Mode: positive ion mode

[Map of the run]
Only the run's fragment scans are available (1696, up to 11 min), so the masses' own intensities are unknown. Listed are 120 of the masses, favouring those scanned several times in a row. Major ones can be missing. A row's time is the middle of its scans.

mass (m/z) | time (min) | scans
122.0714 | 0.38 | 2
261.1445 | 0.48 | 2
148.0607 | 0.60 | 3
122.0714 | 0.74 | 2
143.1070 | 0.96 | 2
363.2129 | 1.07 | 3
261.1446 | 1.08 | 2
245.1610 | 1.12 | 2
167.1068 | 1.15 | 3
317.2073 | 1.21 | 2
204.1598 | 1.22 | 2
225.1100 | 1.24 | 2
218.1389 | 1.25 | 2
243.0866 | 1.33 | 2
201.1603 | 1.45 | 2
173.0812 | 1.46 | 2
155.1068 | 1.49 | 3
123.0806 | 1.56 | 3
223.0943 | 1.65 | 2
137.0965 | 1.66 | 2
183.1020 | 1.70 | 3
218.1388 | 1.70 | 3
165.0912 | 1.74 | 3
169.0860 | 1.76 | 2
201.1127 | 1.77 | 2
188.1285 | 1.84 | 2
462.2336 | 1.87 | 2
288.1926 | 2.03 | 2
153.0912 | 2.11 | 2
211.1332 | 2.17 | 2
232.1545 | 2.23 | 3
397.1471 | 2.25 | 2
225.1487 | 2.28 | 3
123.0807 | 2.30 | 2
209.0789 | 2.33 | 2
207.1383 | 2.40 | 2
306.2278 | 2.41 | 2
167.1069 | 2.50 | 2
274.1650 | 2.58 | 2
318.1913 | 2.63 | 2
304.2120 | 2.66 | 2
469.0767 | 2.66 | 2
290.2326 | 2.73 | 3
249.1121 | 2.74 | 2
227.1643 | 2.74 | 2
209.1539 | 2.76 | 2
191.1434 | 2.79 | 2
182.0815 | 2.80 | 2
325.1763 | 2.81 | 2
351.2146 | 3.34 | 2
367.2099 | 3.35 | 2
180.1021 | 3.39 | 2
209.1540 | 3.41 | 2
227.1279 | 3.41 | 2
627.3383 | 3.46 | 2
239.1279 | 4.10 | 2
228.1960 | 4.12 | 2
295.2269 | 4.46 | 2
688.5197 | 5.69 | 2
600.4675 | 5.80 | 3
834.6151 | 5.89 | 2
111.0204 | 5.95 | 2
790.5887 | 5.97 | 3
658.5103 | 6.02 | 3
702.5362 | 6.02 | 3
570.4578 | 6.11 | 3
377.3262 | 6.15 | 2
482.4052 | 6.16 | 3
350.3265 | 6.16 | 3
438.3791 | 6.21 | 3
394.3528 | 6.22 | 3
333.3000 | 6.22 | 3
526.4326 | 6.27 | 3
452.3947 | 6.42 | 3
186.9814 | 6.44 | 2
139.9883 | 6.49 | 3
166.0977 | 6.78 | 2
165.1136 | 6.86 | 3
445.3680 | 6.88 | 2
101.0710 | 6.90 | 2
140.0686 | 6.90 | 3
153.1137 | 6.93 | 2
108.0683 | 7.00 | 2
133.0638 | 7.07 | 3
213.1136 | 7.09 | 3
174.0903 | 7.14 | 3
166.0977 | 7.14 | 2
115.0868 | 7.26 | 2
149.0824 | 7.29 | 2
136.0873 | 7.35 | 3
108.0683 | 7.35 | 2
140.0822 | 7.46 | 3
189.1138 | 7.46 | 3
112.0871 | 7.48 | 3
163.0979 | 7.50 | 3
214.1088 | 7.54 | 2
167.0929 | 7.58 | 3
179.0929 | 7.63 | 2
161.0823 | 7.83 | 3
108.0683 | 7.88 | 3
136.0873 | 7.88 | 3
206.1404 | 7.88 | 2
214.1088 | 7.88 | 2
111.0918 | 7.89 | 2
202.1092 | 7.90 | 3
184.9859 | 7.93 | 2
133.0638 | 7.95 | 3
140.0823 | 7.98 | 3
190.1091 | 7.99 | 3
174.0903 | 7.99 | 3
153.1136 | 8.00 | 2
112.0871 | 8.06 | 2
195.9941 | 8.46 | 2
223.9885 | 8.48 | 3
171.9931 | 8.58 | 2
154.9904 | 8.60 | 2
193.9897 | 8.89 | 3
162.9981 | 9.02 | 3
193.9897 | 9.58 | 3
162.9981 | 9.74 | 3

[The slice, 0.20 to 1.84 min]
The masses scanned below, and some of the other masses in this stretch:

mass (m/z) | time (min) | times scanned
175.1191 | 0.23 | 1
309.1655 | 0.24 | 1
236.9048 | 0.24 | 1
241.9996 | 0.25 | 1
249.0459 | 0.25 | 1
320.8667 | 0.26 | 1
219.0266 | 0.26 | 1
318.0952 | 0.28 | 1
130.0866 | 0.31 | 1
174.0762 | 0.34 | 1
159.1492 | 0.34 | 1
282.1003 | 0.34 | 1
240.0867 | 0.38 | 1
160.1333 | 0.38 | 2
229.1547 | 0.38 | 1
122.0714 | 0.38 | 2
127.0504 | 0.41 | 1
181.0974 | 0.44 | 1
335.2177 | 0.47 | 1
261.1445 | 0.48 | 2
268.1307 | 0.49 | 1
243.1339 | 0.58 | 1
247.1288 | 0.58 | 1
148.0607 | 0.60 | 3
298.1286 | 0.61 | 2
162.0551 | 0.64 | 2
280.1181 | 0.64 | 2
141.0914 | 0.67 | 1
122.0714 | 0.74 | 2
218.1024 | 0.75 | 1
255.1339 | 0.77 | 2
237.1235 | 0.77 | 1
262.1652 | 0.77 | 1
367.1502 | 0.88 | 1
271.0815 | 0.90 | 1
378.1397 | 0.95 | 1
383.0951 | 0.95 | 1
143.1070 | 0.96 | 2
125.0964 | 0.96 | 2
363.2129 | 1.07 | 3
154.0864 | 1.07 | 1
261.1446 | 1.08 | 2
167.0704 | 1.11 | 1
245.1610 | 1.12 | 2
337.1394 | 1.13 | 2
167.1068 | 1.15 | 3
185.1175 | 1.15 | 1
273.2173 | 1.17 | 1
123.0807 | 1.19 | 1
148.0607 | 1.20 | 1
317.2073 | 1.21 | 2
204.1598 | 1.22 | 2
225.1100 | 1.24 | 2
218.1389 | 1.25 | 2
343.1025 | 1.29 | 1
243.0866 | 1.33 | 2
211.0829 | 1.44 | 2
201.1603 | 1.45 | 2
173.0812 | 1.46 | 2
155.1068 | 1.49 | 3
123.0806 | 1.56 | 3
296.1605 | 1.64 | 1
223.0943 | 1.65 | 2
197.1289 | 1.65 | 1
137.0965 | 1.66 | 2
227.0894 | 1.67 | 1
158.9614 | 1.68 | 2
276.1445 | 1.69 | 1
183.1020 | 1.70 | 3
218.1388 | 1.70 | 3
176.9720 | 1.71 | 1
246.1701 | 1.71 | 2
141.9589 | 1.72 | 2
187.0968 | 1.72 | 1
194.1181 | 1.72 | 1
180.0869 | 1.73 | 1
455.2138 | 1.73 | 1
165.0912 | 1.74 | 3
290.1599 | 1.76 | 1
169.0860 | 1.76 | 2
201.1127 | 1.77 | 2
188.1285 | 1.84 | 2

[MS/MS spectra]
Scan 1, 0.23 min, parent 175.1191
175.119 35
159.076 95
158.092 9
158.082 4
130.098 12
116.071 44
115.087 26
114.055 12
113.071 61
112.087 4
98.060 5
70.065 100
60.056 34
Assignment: Likely Arginine, NC(N)=NCCCC(N)C(=O)O (C6H14N4O2, [M+H]+). Confidence 0.88.
Peak formulas, by exact mass: 70.065 C4H8N+; 98.060 C5H8NO+ (loss of CH7N3O); 112.087 C5H10N3+ (loss of CH5NO2); 113.071 C5H9N2O+ (loss of CH6N2O); 114.055 C5H8NO2+ (loss of CH7N3); 115.087 C5H11N2O+ (loss of CH4N2O); 116.071 C5H10NO2+ (piece *CCCC(N)C(=O)O); 130.098 C5H12N3O+ (loss of CH3NO); 158.092 C6H12N3O2+ (loss of NH3); 175.119 C6H15N4O2+ (precursor)
Possible structures for C6H14N4O2 [M+H]+ (probability): Arginine, NC(N)=NCCCC(N)C(=O)O (88%); none of these (12%)

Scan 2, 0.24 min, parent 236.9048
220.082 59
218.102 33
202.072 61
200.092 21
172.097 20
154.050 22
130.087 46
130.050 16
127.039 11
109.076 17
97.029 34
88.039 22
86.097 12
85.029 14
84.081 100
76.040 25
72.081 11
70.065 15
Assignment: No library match. No confident formula.

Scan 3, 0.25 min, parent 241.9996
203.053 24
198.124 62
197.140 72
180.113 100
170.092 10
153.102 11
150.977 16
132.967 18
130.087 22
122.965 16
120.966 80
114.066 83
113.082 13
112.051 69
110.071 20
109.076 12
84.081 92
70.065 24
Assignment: Likely inorganic or metal-containing ion. A better scan would help confirm this. Confidence 0.78.

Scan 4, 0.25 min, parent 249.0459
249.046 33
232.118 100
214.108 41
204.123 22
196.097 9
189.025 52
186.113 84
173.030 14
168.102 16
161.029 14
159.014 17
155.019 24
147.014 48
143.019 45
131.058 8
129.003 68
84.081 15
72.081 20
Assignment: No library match. No confident formula. Mass differences fit C2H4O2 to 189.025.

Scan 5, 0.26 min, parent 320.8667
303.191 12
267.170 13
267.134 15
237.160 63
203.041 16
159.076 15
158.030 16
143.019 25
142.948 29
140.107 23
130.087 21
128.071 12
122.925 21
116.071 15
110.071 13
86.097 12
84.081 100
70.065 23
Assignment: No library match. No confident formula. By mass alone: 116.071 C5H10NO2+, 110.071 C5H8N3+, 86.097 C5H12N+, 84.081 C5H10N+, 70.065 C4H8N+.

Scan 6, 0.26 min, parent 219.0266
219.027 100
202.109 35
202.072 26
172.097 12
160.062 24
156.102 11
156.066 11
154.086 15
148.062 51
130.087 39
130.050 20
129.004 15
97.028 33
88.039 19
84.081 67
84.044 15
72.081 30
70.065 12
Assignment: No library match. No confident formula. By mass alone: 130.050 C5H8NO3+, 97.028 C5H5O2+, 88.039 C3H6NO2+, 84.044 C4H6NO+, 70.065 C4H8N+.

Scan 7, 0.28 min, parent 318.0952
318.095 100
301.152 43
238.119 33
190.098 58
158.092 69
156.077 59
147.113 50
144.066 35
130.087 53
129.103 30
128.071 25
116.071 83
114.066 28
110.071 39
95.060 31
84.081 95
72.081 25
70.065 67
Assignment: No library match. No confident formula. By mass alone: 158.092 C6H12N3O2+, 156.077 C6H10N3O2+, 147.113 C6H15N2O2+, 144.066 C6H10NO3+, 130.087 C6H12NO2+, 129.103 C6H13N2O+, 128.071 C6H10NO2+, 116.071 C5H10NO2+, 114.066 C4H8N3O+, 110.071 C5H8N3+, 95.060 C5H7N2+, 84.081 C5H10N+, 72.081 C4H10N+, 70.065 C4H8N+.

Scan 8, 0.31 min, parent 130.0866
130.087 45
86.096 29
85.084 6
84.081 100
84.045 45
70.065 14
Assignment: Tentatively Pipecolic acid, O=C(O)C1CCCCN1 (C6H11NO2, [M+H]+). Confidence 0.68.
Peak formulas, by exact mass: 70.065 C4H8N+ (loss of C2H4O2); 84.045 C4H6NO+ (loss of C2H6O); 84.081 C5H10N+ (loss of CH2O2); 86.096 C5H12N+ (loss of CO2); 130.087 C6H12NO2+ (precursor)
Possible structures for C6H11NO2 [M+H]+ (probability): Pipecolic acid, O=C(O)C1CCCCN1 (68%); none of these (32%)

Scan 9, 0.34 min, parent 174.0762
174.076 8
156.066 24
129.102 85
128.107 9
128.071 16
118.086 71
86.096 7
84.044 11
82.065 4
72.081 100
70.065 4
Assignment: Likely formula C7H11NO4 ([M+H]+, ion C7H12NO4+). Confidence 0.82.
Peak formulas, by exact mass: 70.065 C4H8N+; 72.081 C4H10N+; 82.065 C5H8N+ (loss of C2H4O4); 84.044 C4H6NO+ (loss of C3H6O3); 86.096 C5H12N+ (loss of C2O4); 118.086 C5H12NO2+ (loss of C2O2); 128.071 C6H10NO2+ (loss of CH2O2); 156.066 C7H10NO3+ (loss of H2O); 174.076 C7H12NO4+ (precursor)

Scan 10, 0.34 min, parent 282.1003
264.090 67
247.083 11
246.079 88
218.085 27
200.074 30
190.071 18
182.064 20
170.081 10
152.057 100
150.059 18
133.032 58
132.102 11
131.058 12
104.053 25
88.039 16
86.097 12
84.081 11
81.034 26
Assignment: Likely formula C10H19NO6S ([M+H]+, ion C10H20NO6S+). A better scan would help confirm this. Confidence 0.78.
Peak formulas, by exact mass: 81.034 C5H5O+; 84.081 C5H10N+; 86.097 C5H12N+; 88.039 C3H6NO2+; 104.053 C4H10NS+; 132.102 C6H14NO2+; 133.032 C5H9O2S+; 150.059 C5H12NO2S+; 170.081 C8H12NO3+; 182.064 C9H12NOS+; 190.071 C7H12NO5+ (loss of C3H8OS); 200.074 C9H14NO2S+; 218.085 C9H16NO3S+ (loss of CH2O2 + H2O); 246.079 C10H16NO4S+ (loss of 2 H2O); 264.090 C10H18NO5S+ (loss of H2O)

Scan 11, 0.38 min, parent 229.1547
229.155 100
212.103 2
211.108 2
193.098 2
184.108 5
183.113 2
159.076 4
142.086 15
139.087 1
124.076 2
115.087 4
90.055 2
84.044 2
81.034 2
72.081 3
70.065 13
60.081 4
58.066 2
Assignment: Tentative composition C11H21N2O3+. Confidence 0.58.
Peak formulas, by exact mass: 58.066 C3H8N+; 60.081 C3H10N+; 70.065 C4H8N+; 72.081 C4H10N+; 81.034 C5H5O+; 84.044 C4H6NO+; 90.055 C3H8NO2+; 115.087 C5H11N2O+; 124.076 C7H10NO+; 139.087 C7H11N2O+ (loss of C4H10O2); 142.086 C7H12NO2+ (loss of C4H9NO); 159.076 C6H11N2O3+ (loss of C5H10); 183.113 C9H15N2O2+ (loss of C2H6O); 229.155 C11H21N2O3+ (precursor)

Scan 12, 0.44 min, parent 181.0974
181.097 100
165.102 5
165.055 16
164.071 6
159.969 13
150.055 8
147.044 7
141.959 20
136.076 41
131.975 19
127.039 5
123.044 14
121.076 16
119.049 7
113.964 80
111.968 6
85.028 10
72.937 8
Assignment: Tentative composition C9H13N2O2+.

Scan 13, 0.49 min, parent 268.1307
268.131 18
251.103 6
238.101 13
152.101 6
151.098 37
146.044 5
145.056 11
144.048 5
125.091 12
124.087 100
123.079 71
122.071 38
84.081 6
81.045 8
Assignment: Tentative composition C12H18N3O4+. Confidence 0.76.
Peak formulas, by exact mass: 81.045 C4H5N2+; 84.081 C5H10N+; 122.071 C6H8N3+; 123.079 C6H9N3+•; 124.087 C6H10N3+; 251.103 C12H15N2O4+ (loss of NH3); 268.131 C12H18N3O4+ (precursor)

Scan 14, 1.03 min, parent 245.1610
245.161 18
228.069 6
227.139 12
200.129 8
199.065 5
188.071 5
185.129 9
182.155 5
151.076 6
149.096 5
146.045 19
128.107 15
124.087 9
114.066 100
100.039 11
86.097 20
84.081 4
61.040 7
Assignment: Likely formula C10H20N4O3 ([M+H]+, ion C10H21N4O3+). A better scan would help confirm this. Confidence 0.75.
Peak formulas, by exact mass: 84.081 C5H10N+; 86.097 C5H12N+; 100.039 C4H6NO2+; 114.066 C4H8N3O+; 124.087 C6H10N3+; 128.107 C7H14NO+; 185.129 C9H17N2O2+ (loss of CH4N2O); 245.161 C10H21N4O3+ (precursor)

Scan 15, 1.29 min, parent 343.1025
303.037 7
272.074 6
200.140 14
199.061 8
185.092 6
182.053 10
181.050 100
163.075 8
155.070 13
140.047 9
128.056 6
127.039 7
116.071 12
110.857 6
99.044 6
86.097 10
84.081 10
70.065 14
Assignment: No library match. No confident formula. Mass differences fit C6H10O5 to 181.050. By mass alone: 155.070 C8H11O3+, 127.039 C6H7O3+, 116.071 C5H10NO2+, 99.044 C5H7O2+, 86.097 C5H12N+, 84.081 C5H10N+, 70.065 C4H8N+.

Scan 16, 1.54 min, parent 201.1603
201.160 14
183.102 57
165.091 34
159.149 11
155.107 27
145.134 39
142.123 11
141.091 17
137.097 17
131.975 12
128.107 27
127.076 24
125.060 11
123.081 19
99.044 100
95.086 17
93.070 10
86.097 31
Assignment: Tentatively N,n'-diacetyl-1,6-diaminohexane, CC(=O)NCCCCCCNC(C)=O or a related isomer (C10H20N2O2, [M+H]+). Confidence 0.63.
Peak formulas, by exact mass: 86.097 C5H12N+; 93.070 C7H9+; 95.086 C7H11+; 99.044 C5H7O2+; 123.081 C8H11O+; 127.076 C7H11O2+ (loss of C3H10N2); 128.107 C7H14NO+ (loss of C3H7NO); 137.097 C9H13O+; 141.091 C8H13O2+ (loss of C2H8N2); 142.123 C8H16NO+ (loss of C2H5NO); 145.134 C7H17N2O+ (loss of C3H4O); 155.107 C9H15O2+ (loss of CH6N2); 159.149 C8H19N2O+ (loss of C2H2O); 201.160 C10H21N2O2+ (precursor)

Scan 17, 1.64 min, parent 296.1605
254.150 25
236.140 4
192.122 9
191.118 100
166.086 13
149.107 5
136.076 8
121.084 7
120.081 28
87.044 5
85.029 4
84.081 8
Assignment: Tentative composition C14H22N3O4+. Confidence 0.66.
Peak formulas, by exact mass: 84.081 C5H10N+; 85.029 C4H5O2+; 87.044 C4H7O2+; 120.081 C8H10N+; 136.076 C8H10NO+; 149.107 C9H13N2+; 166.086 C9H12NO2+; 191.118 C11H15N2O+; 236.140 C12H18N3O2+ (loss of C2H4O2); 254.150 C12H20N3O3+ (loss of C2H2O)
Possible structures for C14H18N2O4 [M+NH4]+ (probability): 2-(2-acetamidopropanoylamino)-3-phenylpropanoic acid, CC(=O)NC(C)C(=O)NC(Cc1ccccc1)C(=O)O (15%); none of these (85%)

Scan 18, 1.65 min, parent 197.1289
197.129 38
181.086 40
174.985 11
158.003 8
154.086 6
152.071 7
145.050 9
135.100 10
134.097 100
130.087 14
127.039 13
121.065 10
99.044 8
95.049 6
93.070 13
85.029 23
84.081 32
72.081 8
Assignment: Tentative composition C10H17N2O2+. A better scan would help confirm this. Confidence 0.79.
Peak formulas, by exact mass: 72.081 C4H10N+; 84.081 C5H10N+; 85.029 C4H5O2+; 93.070 C7H9+; 95.049 C6H7O+; 99.044 C5H7O2+ (loss of C5H10N2); 121.065 C8H9O+ (loss of C2H8N2O); 130.087 C6H12NO2+ (loss of C4H5N); 134.097 C9H12N+ (loss of CH5NO2); 152.071 C8H10NO2+ (loss of C2H7N); 154.086 C8H12NO2+ (loss of C2H5N); 197.129 C10H17N2O2+ (precursor)

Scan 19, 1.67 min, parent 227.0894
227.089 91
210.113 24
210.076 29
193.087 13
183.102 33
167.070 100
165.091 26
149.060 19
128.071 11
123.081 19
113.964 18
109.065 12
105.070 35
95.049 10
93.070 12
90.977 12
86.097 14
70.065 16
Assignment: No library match. No confident formula. By mass alone: 70.065 C4H8N+.

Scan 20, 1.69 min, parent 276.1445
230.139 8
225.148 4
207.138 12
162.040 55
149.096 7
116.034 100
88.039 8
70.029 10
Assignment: Tentative composition C12H22NO6+. Confidence 0.69.
Peak formulas, by exact mass: 70.029 C3H4NO+; 88.039 C3H6NO2+; 116.034 C4H6NO3+; 149.096 C10H13O+; 162.040 C5H8NO5+; 230.139 C11H20NO4+ (loss of CH2O2)

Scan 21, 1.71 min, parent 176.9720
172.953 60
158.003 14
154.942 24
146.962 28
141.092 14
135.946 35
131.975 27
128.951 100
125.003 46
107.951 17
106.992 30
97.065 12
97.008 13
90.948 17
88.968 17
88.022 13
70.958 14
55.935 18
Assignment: Likely inorganic or metal-containing ion. Confidence 0.80.

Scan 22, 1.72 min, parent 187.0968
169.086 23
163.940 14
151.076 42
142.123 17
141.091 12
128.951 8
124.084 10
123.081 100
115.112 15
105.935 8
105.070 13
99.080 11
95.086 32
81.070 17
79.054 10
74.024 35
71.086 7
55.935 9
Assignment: Likely formula C9H14O4 ([M+H]+, ion C9H15O4+). Confidence 0.88.
Peak formulas, by exact mass: 71.086 C5H11+; 79.054 C6H7+; 81.070 C6H9+; 95.086 C7H11+ (loss of C2H4O4); 99.080 C6H11O+ (loss of C3H4O3); 105.070 C8H9+; 115.112 C7H15O+ (loss of C2O3); 123.081 C8H11O+ (loss of CH2O2 + H2O); 141.091 C8H13O2+ (loss of CH2O2); 151.076 C9H11O2+ (loss of 2 H2O); 169.086 C9H13O3+ (loss of H2O)

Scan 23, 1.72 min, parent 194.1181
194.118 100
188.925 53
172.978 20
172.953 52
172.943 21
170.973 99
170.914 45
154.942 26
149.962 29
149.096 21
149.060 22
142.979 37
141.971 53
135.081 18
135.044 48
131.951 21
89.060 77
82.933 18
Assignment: Tentative composition C11H16NO2+. A better scan would help confirm this. Some main peaks are unassigned, so the spectrum may be mixed.

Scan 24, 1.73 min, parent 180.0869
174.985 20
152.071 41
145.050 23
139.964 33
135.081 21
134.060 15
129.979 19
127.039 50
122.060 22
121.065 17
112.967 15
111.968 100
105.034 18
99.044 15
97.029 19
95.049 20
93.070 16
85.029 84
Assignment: Likely formula C6H10O5 ([M+NH4]+, ion C6H14NO5+). Some main peaks are unassigned, so the spectrum may be mixed.

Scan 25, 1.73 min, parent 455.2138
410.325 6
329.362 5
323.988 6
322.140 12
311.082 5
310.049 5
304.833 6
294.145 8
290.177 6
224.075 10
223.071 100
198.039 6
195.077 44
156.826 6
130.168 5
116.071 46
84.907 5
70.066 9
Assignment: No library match. Candidate ion formulas, none certain: C20H31N4O8+, score 0.09. By mass alone: 116.071 C5H10NO2+, 70.066 C4H8N+.

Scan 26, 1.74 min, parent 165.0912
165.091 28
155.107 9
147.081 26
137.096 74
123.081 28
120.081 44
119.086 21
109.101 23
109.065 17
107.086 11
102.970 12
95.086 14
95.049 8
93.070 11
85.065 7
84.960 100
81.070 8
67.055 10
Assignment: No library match. No confident formula. Mass differences fit H2O to 147.081, CO to 137.096, C2H2O to 123.081, CH2O2 to 119.086. By mass alone: 137.096 C9H13O+, 123.081 C8H11O+, 120.081 C8H10N+, 119.086 C9H11+, 109.101 C8H13+, 109.065 C7H9O+, 107.086 C8H11+, 95.086 C7H11+, 95.049 C6H7O+, 93.070 C7H9+, 85.065 C5H9O+, 81.070 C6H9+, 67.055 C5H7+.

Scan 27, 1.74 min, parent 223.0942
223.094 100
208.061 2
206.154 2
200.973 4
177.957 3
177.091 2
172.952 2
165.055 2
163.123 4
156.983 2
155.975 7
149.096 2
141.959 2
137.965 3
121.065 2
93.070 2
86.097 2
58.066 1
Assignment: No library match. No confident formula. By mass alone: 93.070 C7H9+, 86.097 C5H12N+, 58.066 C3H8N+.

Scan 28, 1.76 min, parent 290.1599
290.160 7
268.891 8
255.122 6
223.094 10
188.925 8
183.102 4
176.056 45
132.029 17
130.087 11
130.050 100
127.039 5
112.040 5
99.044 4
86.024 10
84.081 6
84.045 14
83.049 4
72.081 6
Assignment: Likely formula C13H23NO6 ([M+H]+, ion C13H24NO6+). Confidence 0.83.
Peak formulas, by exact mass: 72.081 C4H10N+; 83.049 C5H7O+; 84.045 C4H6NO+; 84.081 C5H10N+; 86.024 C3H4NO2+; 99.044 C5H7O2+; 112.040 C5H6NO2+; 127.039 C6H7O3+; 130.050 C5H8NO3+; 130.087 C6H12NO2+; 132.029 C4H6NO4+; 176.056 C6H10NO5+; 183.102 C10H15O3+; 290.160 C13H24NO6+ (precursor)

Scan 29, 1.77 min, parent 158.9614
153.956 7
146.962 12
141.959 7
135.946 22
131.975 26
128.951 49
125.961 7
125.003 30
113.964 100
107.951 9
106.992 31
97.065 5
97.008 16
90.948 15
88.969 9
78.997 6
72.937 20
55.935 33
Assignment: Likely salt cluster ion. Confidence 0.80.

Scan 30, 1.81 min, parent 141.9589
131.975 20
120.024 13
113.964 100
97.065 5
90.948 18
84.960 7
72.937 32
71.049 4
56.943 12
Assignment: Likely inorganic or metal-containing ion. Confidence 0.80.

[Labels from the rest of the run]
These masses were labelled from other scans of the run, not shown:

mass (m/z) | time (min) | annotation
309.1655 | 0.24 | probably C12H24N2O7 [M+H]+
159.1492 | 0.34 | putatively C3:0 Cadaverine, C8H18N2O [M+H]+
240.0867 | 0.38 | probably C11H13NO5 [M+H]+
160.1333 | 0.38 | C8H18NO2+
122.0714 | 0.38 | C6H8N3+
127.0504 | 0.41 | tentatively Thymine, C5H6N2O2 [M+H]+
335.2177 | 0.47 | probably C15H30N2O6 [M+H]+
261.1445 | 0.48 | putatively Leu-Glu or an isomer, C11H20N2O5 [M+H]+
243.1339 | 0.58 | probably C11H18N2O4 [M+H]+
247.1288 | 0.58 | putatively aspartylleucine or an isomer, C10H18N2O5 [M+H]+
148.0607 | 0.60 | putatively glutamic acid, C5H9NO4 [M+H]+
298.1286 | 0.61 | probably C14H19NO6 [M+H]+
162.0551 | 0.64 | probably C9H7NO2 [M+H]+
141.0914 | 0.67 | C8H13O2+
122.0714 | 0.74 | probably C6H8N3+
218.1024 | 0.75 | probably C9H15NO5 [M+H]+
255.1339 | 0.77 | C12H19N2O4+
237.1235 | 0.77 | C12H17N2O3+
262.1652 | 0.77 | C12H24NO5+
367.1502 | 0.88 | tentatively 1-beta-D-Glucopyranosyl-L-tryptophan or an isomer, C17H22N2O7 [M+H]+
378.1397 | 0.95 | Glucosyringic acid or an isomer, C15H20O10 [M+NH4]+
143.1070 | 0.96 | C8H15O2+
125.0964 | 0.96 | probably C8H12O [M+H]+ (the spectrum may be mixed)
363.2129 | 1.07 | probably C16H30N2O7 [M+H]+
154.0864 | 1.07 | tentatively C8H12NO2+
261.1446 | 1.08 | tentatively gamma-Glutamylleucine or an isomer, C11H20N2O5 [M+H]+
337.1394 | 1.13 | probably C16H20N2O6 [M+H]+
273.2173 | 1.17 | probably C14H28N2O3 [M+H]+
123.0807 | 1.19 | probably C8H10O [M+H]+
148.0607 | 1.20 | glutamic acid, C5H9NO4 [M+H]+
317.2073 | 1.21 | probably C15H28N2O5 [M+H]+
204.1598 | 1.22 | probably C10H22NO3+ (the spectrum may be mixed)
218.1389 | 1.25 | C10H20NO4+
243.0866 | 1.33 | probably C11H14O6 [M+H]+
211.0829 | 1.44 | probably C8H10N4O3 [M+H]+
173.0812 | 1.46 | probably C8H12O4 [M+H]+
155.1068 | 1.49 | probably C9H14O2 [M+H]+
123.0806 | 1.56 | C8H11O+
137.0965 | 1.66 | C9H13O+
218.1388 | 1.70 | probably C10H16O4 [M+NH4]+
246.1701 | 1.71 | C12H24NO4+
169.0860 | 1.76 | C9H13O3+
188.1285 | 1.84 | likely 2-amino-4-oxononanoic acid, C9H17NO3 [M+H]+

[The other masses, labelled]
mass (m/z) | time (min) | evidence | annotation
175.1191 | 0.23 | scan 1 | likely Arginine, C6H14N4O2 [M+H]+
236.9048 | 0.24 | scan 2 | no label
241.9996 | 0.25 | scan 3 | probably an inorganic or metal-containing ion
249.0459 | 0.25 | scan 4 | no label
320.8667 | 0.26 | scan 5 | no label
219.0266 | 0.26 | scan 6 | no label
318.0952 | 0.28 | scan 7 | no label
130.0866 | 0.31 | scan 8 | tentatively Pipecolic acid, C6H11NO2 [M+H]+
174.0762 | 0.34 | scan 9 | probably C7H11NO4 [M+H]+
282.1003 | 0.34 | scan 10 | probably C10H19NO6S [M+H]+
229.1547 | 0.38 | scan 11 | tentatively C11H21N2O3+
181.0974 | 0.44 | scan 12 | tentatively C9H13N2O2+
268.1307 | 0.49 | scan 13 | tentatively C12H18N3O4+
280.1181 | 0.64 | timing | probably [M+H-H2O]+ of the molecule that gives 298.1286 (C14H19NO6)
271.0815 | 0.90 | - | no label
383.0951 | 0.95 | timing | probably [M+Na]+ of the molecule that gives 378.1397 (Glucosyringic acid or an isomer)
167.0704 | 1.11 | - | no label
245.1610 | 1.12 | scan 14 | probably C10H20N4O3 [M+H]+
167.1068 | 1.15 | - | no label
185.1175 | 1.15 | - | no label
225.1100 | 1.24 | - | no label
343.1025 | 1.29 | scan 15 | no label
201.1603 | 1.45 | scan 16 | tentatively N,n'-diacetyl-1,6-diaminohexane or an isomer, C10H20N2O2 [M+H]+
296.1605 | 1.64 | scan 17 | tentatively C14H22N3O4+
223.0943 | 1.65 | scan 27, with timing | probably [M+Na]+ of the molecule that gives 218.1388 (C10H16O4)
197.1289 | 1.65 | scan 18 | tentatively C10H17N2O2+
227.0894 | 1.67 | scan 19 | no label
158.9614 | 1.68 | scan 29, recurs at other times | probably a salt cluster ion (perhaps background, or a peak's tail)
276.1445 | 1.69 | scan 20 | tentatively C12H22NO6+
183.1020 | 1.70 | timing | probably [M+H-H2O]+ of the molecule that gives 218.1388 (C10H16O4)
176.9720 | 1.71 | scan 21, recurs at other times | probably an inorganic or metal-containing ion (perhaps background, or a peak's tail)
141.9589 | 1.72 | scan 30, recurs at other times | probably an inorganic or metal-containing ion (perhaps background, or a peak's tail)
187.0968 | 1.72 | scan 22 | probably C9H14O4 [M+H]+
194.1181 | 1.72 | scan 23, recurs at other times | tentatively C11H16NO2+ (the spectrum may be mixed) (perhaps background, or a peak's tail)
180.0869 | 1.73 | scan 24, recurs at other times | probably C6H10O5 [M+NH4]+ (the spectrum may be mixed) (perhaps background, or a peak's tail)
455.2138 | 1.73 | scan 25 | no label
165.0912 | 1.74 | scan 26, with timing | probably [M+H-2H2O]+ of the molecule that gives 218.1388 (C10H16O4)
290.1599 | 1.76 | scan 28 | probably C13H23NO6 [M+H]+
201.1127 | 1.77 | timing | probably [M+H]+ of the molecule that gives 218.1388 (C10H16O4)

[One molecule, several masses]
- At 0.61 min, 2 masses probably come from one molecule, C14H19NO6: 298.1286 [M+H]+ and 280.1181 [M+H-H2O]+.
- At 0.95 min, 2 masses probably come from one molecule, Glucosyringic acid or an isomer (C15H20O10): 378.1397 [M+NH4]+ and 383.0951 [M+Na]+.
- At 1.70 min, 5 masses probably come from one molecule, C10H16O4: 218.1388 [M+NH4]+, 201.1127 [M+H]+, 223.0943 [M+Na]+, 183.1020 [M+H-H2O]+ and 165.0912 [M+H-2H2O]+.